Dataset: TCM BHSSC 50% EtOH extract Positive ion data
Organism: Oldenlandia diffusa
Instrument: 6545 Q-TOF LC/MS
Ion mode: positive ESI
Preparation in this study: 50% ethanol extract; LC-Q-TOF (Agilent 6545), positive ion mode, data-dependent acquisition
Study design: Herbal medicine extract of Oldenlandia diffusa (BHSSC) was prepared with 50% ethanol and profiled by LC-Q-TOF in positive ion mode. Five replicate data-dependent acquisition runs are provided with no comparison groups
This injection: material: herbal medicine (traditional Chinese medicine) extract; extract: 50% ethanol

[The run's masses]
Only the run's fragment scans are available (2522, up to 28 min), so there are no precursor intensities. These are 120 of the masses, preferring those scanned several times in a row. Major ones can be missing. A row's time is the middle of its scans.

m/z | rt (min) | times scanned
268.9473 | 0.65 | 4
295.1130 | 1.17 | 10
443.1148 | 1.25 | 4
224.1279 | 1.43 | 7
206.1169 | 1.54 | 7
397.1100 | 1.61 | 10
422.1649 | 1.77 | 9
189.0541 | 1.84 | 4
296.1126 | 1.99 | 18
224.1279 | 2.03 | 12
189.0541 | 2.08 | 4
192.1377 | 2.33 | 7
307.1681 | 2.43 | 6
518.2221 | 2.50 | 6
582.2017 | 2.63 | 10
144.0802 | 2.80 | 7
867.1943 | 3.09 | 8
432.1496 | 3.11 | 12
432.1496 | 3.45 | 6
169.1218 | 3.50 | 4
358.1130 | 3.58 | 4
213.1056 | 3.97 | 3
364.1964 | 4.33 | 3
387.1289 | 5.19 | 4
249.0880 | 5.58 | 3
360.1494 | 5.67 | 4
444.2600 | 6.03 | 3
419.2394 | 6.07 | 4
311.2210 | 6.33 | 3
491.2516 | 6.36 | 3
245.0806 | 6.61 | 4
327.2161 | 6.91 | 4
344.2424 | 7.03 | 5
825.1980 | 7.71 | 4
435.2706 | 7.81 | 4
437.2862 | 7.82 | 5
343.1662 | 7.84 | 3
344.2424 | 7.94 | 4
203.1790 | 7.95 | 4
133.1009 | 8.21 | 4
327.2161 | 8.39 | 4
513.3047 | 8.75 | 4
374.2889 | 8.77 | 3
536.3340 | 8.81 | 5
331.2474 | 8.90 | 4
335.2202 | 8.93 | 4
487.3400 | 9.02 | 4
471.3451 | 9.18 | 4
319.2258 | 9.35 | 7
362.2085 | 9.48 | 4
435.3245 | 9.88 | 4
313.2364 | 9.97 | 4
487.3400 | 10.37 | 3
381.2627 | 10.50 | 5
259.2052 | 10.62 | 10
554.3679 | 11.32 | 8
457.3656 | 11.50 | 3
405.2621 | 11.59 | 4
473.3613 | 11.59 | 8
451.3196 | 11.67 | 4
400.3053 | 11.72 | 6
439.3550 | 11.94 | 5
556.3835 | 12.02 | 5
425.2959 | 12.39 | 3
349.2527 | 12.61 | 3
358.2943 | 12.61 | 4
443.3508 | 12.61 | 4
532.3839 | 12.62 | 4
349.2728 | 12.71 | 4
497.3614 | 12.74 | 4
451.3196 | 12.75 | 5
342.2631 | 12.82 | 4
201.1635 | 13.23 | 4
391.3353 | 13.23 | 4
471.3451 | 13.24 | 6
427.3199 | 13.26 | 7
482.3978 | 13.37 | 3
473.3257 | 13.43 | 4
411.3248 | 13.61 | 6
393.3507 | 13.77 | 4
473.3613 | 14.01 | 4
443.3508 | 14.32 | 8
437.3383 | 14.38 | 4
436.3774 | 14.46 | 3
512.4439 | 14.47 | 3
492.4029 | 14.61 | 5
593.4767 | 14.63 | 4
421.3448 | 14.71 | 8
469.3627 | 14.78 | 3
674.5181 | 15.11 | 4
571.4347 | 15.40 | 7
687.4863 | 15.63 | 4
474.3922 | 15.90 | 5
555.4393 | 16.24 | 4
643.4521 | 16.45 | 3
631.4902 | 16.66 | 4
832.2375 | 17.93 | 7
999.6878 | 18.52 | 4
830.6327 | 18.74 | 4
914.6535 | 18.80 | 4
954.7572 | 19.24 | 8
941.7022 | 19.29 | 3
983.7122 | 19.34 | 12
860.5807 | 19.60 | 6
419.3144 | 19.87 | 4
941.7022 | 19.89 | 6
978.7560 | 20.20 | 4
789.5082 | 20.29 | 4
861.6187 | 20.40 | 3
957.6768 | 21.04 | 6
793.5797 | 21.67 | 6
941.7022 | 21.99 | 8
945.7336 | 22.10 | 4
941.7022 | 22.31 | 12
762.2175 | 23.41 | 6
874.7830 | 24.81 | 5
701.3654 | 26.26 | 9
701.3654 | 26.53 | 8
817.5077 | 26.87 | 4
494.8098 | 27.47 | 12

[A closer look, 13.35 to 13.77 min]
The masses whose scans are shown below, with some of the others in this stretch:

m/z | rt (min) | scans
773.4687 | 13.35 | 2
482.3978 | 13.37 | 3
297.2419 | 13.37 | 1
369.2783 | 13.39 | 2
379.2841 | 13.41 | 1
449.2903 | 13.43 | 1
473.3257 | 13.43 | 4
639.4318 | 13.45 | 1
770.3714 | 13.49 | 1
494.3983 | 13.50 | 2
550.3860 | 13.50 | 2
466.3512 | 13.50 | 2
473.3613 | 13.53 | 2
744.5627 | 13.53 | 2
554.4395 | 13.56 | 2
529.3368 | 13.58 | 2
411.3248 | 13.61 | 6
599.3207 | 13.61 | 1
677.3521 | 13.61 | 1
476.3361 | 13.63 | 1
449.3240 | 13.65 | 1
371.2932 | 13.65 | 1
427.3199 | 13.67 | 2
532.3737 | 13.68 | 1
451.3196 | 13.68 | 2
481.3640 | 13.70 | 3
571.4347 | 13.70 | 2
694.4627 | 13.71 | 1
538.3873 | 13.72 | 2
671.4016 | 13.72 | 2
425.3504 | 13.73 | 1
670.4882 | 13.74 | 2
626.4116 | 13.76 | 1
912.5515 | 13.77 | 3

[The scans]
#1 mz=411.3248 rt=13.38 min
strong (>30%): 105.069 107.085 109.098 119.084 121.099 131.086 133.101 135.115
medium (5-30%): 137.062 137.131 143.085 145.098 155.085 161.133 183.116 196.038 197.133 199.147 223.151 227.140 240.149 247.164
By mass alone: 161.133 C12H17+, 155.085 C12H11+, 131.086 C10H11+, 107.085 C8H11+, 105.069 C8H9+. Formula candidates: C26H44NaO2+, score 0.09. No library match.

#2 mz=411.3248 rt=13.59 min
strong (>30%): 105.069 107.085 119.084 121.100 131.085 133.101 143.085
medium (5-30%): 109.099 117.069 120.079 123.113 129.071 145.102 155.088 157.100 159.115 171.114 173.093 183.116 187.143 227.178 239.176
Best ion formula, uncertain: C28H43O2+.
Annotated peaks: m/z 105.069 C8H9+; m/z 107.085 C8H11+; m/z 117.069 C9H9+; m/z 119.084 C9H11+; m/z 131.085 C10H11+; m/z 143.085 C11H11+; m/z 145.102 C11H13+; m/z 157.100 C12H13+; m/z 183.116 C14H15+; m/z 227.178 C17H23+ (loss of C11H20O2)

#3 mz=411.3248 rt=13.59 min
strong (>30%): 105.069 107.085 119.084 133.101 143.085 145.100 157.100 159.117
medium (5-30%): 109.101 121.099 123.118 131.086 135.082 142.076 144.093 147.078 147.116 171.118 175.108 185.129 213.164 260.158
Best ion formula, uncertain: C28H43O2+.
Annotated peaks: m/z 105.069 C8H9+; m/z 107.085 C8H11+; m/z 109.101 C8H13+; m/z 119.084 C9H11+; m/z 131.086 C10H11+; m/z 143.085 C11H11+; m/z 145.100 C11H13+; m/z 147.116 C11H15+; m/z 157.100 C12H13+; m/z 159.117 C12H15+; m/z 213.164 C16H21+ (loss of C12H22O2)

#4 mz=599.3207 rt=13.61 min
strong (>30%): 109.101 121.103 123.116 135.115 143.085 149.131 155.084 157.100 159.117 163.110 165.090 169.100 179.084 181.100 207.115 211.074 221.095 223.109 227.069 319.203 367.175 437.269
Losses from the precursor: C6H10O5 to 437.269. By mass alone: 169.100 C13H13+, 159.117 C12H15+, 123.116 C9H15+, 109.101 C8H13+. Formula candidates: C34H47O9+, score 0.24. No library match.

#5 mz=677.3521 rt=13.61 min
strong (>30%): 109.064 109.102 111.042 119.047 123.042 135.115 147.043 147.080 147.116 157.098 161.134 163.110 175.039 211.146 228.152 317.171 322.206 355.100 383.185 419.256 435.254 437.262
Best ion formula, uncertain: C36H53O12+.
Annotated peaks: m/z 109.064 C7H9O+; m/z 119.047 C8H7O+; m/z 123.042 C7H7O2+; m/z 147.043 C9H7O2+; m/z 147.080 C10H11O+; m/z 147.116 C11H15+; m/z 163.110 C11H15O+; m/z 175.039 C10H7O3+; m/z 211.146 C16H19+; m/z 317.171 C19H25O4+; m/z 355.100 C16H19O9+; m/z 383.185 C23H27O5+; m/z 419.256 C28H35O3+

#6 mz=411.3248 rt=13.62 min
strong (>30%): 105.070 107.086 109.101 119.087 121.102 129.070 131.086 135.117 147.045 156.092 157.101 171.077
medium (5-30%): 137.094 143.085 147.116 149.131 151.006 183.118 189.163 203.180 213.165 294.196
By mass alone: 157.101 C12H13+, 147.116 C11H15+, 135.117 C10H15+, 131.086 C10H11+, 129.070 C10H9+, 109.101 C8H13+, 107.086 C8H11+, 105.070 C8H9+. No confident formula. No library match.

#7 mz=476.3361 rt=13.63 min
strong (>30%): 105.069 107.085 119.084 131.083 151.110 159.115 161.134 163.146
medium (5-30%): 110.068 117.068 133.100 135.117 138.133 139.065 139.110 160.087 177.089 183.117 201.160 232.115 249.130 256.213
Best ion formula, uncertain: C28H46NO5+.
Annotated peaks: m/z 105.069 C8H9+; m/z 107.085 C8H11+; m/z 117.068 C9H9+; m/z 119.084 C9H11+; m/z 135.117 C10H15+; m/z 139.110 C9H15O+; m/z 159.115 C12H15+; m/z 177.089 C11H13O2+; m/z 183.117 C14H15+

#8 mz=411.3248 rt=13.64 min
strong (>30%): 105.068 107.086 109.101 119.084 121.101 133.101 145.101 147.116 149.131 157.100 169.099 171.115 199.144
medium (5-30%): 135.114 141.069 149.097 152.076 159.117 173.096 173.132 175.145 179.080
Best ion formula, uncertain: C28H43O2+.
Annotated peaks: m/z 105.068 C8H9+; m/z 107.086 C8H11+; m/z 109.101 C8H13+; m/z 119.084 C9H11+; m/z 141.069 C11H9+; m/z 145.101 C11H13+; m/z 147.116 C11H15+; m/z 149.131 C11H17+; m/z 157.100 C12H13+; m/z 159.117 C12H15+; m/z 171.115 C13H15+; m/z 173.096 C12H13O+; m/z 173.132 C13H17+

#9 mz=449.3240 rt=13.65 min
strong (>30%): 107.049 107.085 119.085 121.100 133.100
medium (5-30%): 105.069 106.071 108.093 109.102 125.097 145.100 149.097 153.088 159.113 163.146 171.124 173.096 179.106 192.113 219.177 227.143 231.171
By mass alone: 125.097 C8H13O+, 109.102 C8H13+, 107.085 C8H11+, 105.069 C8H9+. Formula candidates: C25H46NaO5+, score 0.09. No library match.

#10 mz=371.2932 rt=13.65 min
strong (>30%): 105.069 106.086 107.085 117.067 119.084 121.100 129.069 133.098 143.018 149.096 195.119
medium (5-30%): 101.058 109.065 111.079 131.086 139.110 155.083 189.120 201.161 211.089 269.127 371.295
Best ion formula, uncertain: C25H39O2+.
Annotated peaks: m/z 101.058 C5H9O2+; m/z 105.069 C8H9+; m/z 107.085 C8H11+; m/z 109.065 C7H9O+; m/z 111.079 C7H11O+; m/z 119.084 C9H11+; m/z 129.069 C10H9+; m/z 131.086 C10H11+; m/z 139.110 C9H15O+; m/z 149.096 C10H13O+; m/z 201.161 C15H21+ (loss of C10H18O2); m/z 371.295 C25H39O2+ (precursor)

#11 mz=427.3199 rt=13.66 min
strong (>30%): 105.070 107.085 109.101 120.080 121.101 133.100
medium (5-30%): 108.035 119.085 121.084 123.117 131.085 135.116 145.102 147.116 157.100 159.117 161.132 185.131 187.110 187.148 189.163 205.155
By mass alone: 161.132 C12H17+, 159.117 C12H15+, 145.102 C11H13+, 131.085 C10H11+, 123.117 C9H15+, 120.080 C8H10N+, 109.101 C8H13+, 107.085 C8H11+, 105.070 C8H9+. Commonly read as 120.080 (phenylalanine immonium), though other structures fit. Formula candidates: C23H43N2O5+, score 0.09. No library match.

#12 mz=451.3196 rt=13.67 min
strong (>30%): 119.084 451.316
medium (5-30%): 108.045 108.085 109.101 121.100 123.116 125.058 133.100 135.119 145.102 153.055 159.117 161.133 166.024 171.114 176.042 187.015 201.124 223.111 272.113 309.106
Best ion formula, uncertain: C28H44NaO3+. This ion alone may not settle the call.
Annotated peaks: m/z 109.101 C8H13+; m/z 119.084 C9H11+; m/z 123.116 C9H15+; m/z 125.058 C5H10NaO2+; m/z 153.055 C8H9O3+; m/z 159.117 C12H15+; m/z 161.133 C12H17+; m/z 201.124 C12H18NaO+; m/z 223.111 C16H15O+; m/z 451.316 C28H44NaO3+ (precursor)

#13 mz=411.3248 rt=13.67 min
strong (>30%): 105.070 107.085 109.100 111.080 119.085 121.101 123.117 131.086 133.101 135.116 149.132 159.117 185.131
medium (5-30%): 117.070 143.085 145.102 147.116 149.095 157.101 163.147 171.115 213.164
Best ion formula, uncertain: C28H43O2+.
Annotated peaks: m/z 105.070 C8H9+; m/z 107.085 C8H11+; m/z 109.100 C8H13+; m/z 111.080 C7H11O+; m/z 117.070 C9H9+; m/z 119.085 C9H11+; m/z 123.117 C9H15+; m/z 131.086 C10H11+; m/z 135.116 C10H15+; m/z 143.085 C11H11+; m/z 147.116 C11H15+; m/z 149.095 C10H13O+; m/z 149.132 C11H17+; m/z 157.101 C12H13+; m/z 159.117 C12H15+; m/z 163.147 C12H19+; m/z 171.115 C13H15+; m/z 185.131 C14H17+; m/z 213.164 C16H21+ (loss of C12H22O2)

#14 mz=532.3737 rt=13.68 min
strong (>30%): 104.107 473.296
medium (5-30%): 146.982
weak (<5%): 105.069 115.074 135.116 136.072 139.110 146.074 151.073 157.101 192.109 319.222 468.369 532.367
Tentatively the lipid LPC O-18:0 (C26H56NO6P, [M+Na]+).
Annotated peaks: m/z 104.107 C5H14NO+; m/z 115.074 C6H11O2+; m/z 146.982 C2H5NaO4P+; m/z 473.296 C23H47NaO6P+ (loss of C3H9N); m/z 532.367 C26H56NNaO6P+ (precursor)

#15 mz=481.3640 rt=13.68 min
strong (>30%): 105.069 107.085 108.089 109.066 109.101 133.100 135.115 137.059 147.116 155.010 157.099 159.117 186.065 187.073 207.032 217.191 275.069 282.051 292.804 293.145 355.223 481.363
By mass alone: 159.117 C12H15+, 109.101 C8H13+, 109.066 C7H9O+, 105.069 C8H9+. No confident formula. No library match.

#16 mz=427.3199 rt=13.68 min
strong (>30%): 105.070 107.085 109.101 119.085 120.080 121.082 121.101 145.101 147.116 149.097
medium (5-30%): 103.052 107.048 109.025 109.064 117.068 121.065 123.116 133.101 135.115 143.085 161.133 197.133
By mass alone: 145.101 C11H13+, 123.116 C9H15+, 121.065 C8H9O+, 119.085 C9H11+, 109.101 C8H13+, 107.085 C8H11+, 105.070 C8H9+. No confident formula. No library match.

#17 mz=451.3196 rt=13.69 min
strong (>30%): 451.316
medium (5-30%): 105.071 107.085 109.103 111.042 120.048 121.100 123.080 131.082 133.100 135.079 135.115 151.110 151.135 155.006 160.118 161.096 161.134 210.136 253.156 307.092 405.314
Best ion formula, uncertain: C30H43O3+.

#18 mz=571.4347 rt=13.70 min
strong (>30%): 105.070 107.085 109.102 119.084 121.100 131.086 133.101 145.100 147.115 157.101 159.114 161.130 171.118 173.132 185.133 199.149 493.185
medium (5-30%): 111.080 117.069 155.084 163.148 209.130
Best ion formula, uncertain: C36H59O5+.
Annotated peaks: m/z 105.070 C8H9+; m/z 107.085 C8H11+; m/z 109.102 C8H13+; m/z 111.080 C7H11O+; m/z 117.069 C9H9+; m/z 119.084 C9H11+; m/z 131.086 C10H11+; m/z 145.100 C11H13+; m/z 147.115 C11H15+; m/z 155.084 C12H11+; m/z 157.101 C12H13+; m/z 163.148 C12H19+; m/z 173.132 C13H17+; m/z 185.133 C14H17+; m/z 199.149 C15H19+; m/z 209.130 C16H17+

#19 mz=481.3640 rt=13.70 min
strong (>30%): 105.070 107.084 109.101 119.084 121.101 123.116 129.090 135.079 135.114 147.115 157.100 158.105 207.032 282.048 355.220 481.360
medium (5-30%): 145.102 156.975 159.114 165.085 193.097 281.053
By mass alone: 145.102 C11H13+, 109.101 C8H13+, 105.070 C8H9+. No confident formula. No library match.

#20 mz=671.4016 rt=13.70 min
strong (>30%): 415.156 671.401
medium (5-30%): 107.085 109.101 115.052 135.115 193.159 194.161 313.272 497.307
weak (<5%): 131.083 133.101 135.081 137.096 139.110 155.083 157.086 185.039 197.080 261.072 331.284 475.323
By mass alone: 109.101 C8H13+, 107.085 C8H11+. No confident formula. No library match.

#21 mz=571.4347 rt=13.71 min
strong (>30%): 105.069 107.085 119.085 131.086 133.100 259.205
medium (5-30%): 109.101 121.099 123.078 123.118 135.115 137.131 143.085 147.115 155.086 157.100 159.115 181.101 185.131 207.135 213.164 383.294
By mass alone: 155.086 C12H11+, 119.085 C9H11+, 109.101 C8H13+, 105.069 C8H9+. Formula candidates: C36H59O5+, score 0.49. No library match. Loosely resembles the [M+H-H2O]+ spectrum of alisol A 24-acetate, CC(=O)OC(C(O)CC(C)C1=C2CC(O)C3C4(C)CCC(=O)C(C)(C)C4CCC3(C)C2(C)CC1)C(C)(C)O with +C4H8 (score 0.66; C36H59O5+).

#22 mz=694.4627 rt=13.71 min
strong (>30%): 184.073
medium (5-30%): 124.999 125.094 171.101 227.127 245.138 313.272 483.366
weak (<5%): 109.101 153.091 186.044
Best ion formula, uncertain: C35H69NO10P+.
Chance of each structure for C35H69NO10P [M]+: CCCCCCCCCCCC(=O)OC1C(COP(=O)(O)OCC[N+](C)(C)C)OC(OC)C1OC(=O)CCCCCCCCCCC 0.16; other 0.84
Annotated peaks: m/z 124.999 C2H6O4P+; m/z 125.094 C8H13O+; m/z 153.091 C9H13O2+; m/z 171.101 C9H15O3+; m/z 184.073 C5H15NO4P+; m/z 227.127 C12H19O4+; m/z 245.138 C12H21O5+; m/z 313.272 C19H37O3+; m/z 483.366 C28H51O6+

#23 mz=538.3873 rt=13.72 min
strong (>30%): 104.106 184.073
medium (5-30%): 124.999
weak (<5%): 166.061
lysophosphatidylcholine; LPC 19:0; C27H56NO7P; [M+H]+.
Annotated peaks: m/z 104.106 C5H14NO+; m/z 124.999 C2H6O4P+; m/z 184.073 C5H15NO4P+

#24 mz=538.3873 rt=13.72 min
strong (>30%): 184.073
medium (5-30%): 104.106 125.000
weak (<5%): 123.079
LPC 19:0, C27H56NO7P, [M+H]+; lysophosphatidylcholine by its class-specific fragments.
Annotated peaks: m/z 104.106 C5H14NO+; m/z 125.000 C2H6O4P+; m/z 184.073 C5H15NO4P+

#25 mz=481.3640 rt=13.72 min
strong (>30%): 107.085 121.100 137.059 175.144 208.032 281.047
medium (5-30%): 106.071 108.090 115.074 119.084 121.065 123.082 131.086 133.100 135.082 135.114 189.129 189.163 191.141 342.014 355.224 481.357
By mass alone: 131.086 C10H11+, 107.085 C8H11+. Formula candidates: C30H50NaO3+, score 0.11. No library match.

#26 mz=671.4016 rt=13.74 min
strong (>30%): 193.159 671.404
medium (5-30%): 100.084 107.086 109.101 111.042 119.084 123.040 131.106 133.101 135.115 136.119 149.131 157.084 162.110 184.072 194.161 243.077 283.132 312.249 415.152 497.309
By mass alone: 109.101 C8H13+, 107.086 C8H11+. No confident formula. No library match.

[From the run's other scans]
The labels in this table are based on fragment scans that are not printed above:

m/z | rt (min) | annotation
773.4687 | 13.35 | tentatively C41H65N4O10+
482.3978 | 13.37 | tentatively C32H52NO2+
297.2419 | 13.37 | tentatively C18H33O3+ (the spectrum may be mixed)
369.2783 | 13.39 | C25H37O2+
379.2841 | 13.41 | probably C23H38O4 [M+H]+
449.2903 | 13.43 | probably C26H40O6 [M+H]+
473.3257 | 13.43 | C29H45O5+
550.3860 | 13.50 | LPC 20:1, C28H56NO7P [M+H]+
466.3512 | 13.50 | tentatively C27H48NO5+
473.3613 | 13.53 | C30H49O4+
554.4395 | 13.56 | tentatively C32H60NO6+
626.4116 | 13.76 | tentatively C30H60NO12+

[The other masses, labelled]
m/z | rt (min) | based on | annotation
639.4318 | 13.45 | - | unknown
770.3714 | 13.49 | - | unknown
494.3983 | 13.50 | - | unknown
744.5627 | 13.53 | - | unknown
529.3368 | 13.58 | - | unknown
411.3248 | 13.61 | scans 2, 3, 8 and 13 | tentatively C28H43O2+
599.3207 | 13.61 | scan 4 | unknown
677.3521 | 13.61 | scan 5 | tentatively C36H53O12+
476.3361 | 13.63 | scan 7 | tentatively C28H46NO5+
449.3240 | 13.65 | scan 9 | unknown
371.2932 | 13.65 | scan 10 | tentatively C25H39O2+
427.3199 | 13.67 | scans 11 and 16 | unknown
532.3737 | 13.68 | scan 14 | tentatively LPC O-18:0, C26H56NO6P [M+Na]+
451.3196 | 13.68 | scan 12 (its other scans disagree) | tentatively C28H44NaO3+
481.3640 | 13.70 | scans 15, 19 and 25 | unknown
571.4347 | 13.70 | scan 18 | tentatively C36H59O5+
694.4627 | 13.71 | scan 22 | tentatively C35H69NO10P+
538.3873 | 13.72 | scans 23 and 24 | LPC 19:0, C27H56NO7P [M+H]+
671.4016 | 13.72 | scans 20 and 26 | unknown
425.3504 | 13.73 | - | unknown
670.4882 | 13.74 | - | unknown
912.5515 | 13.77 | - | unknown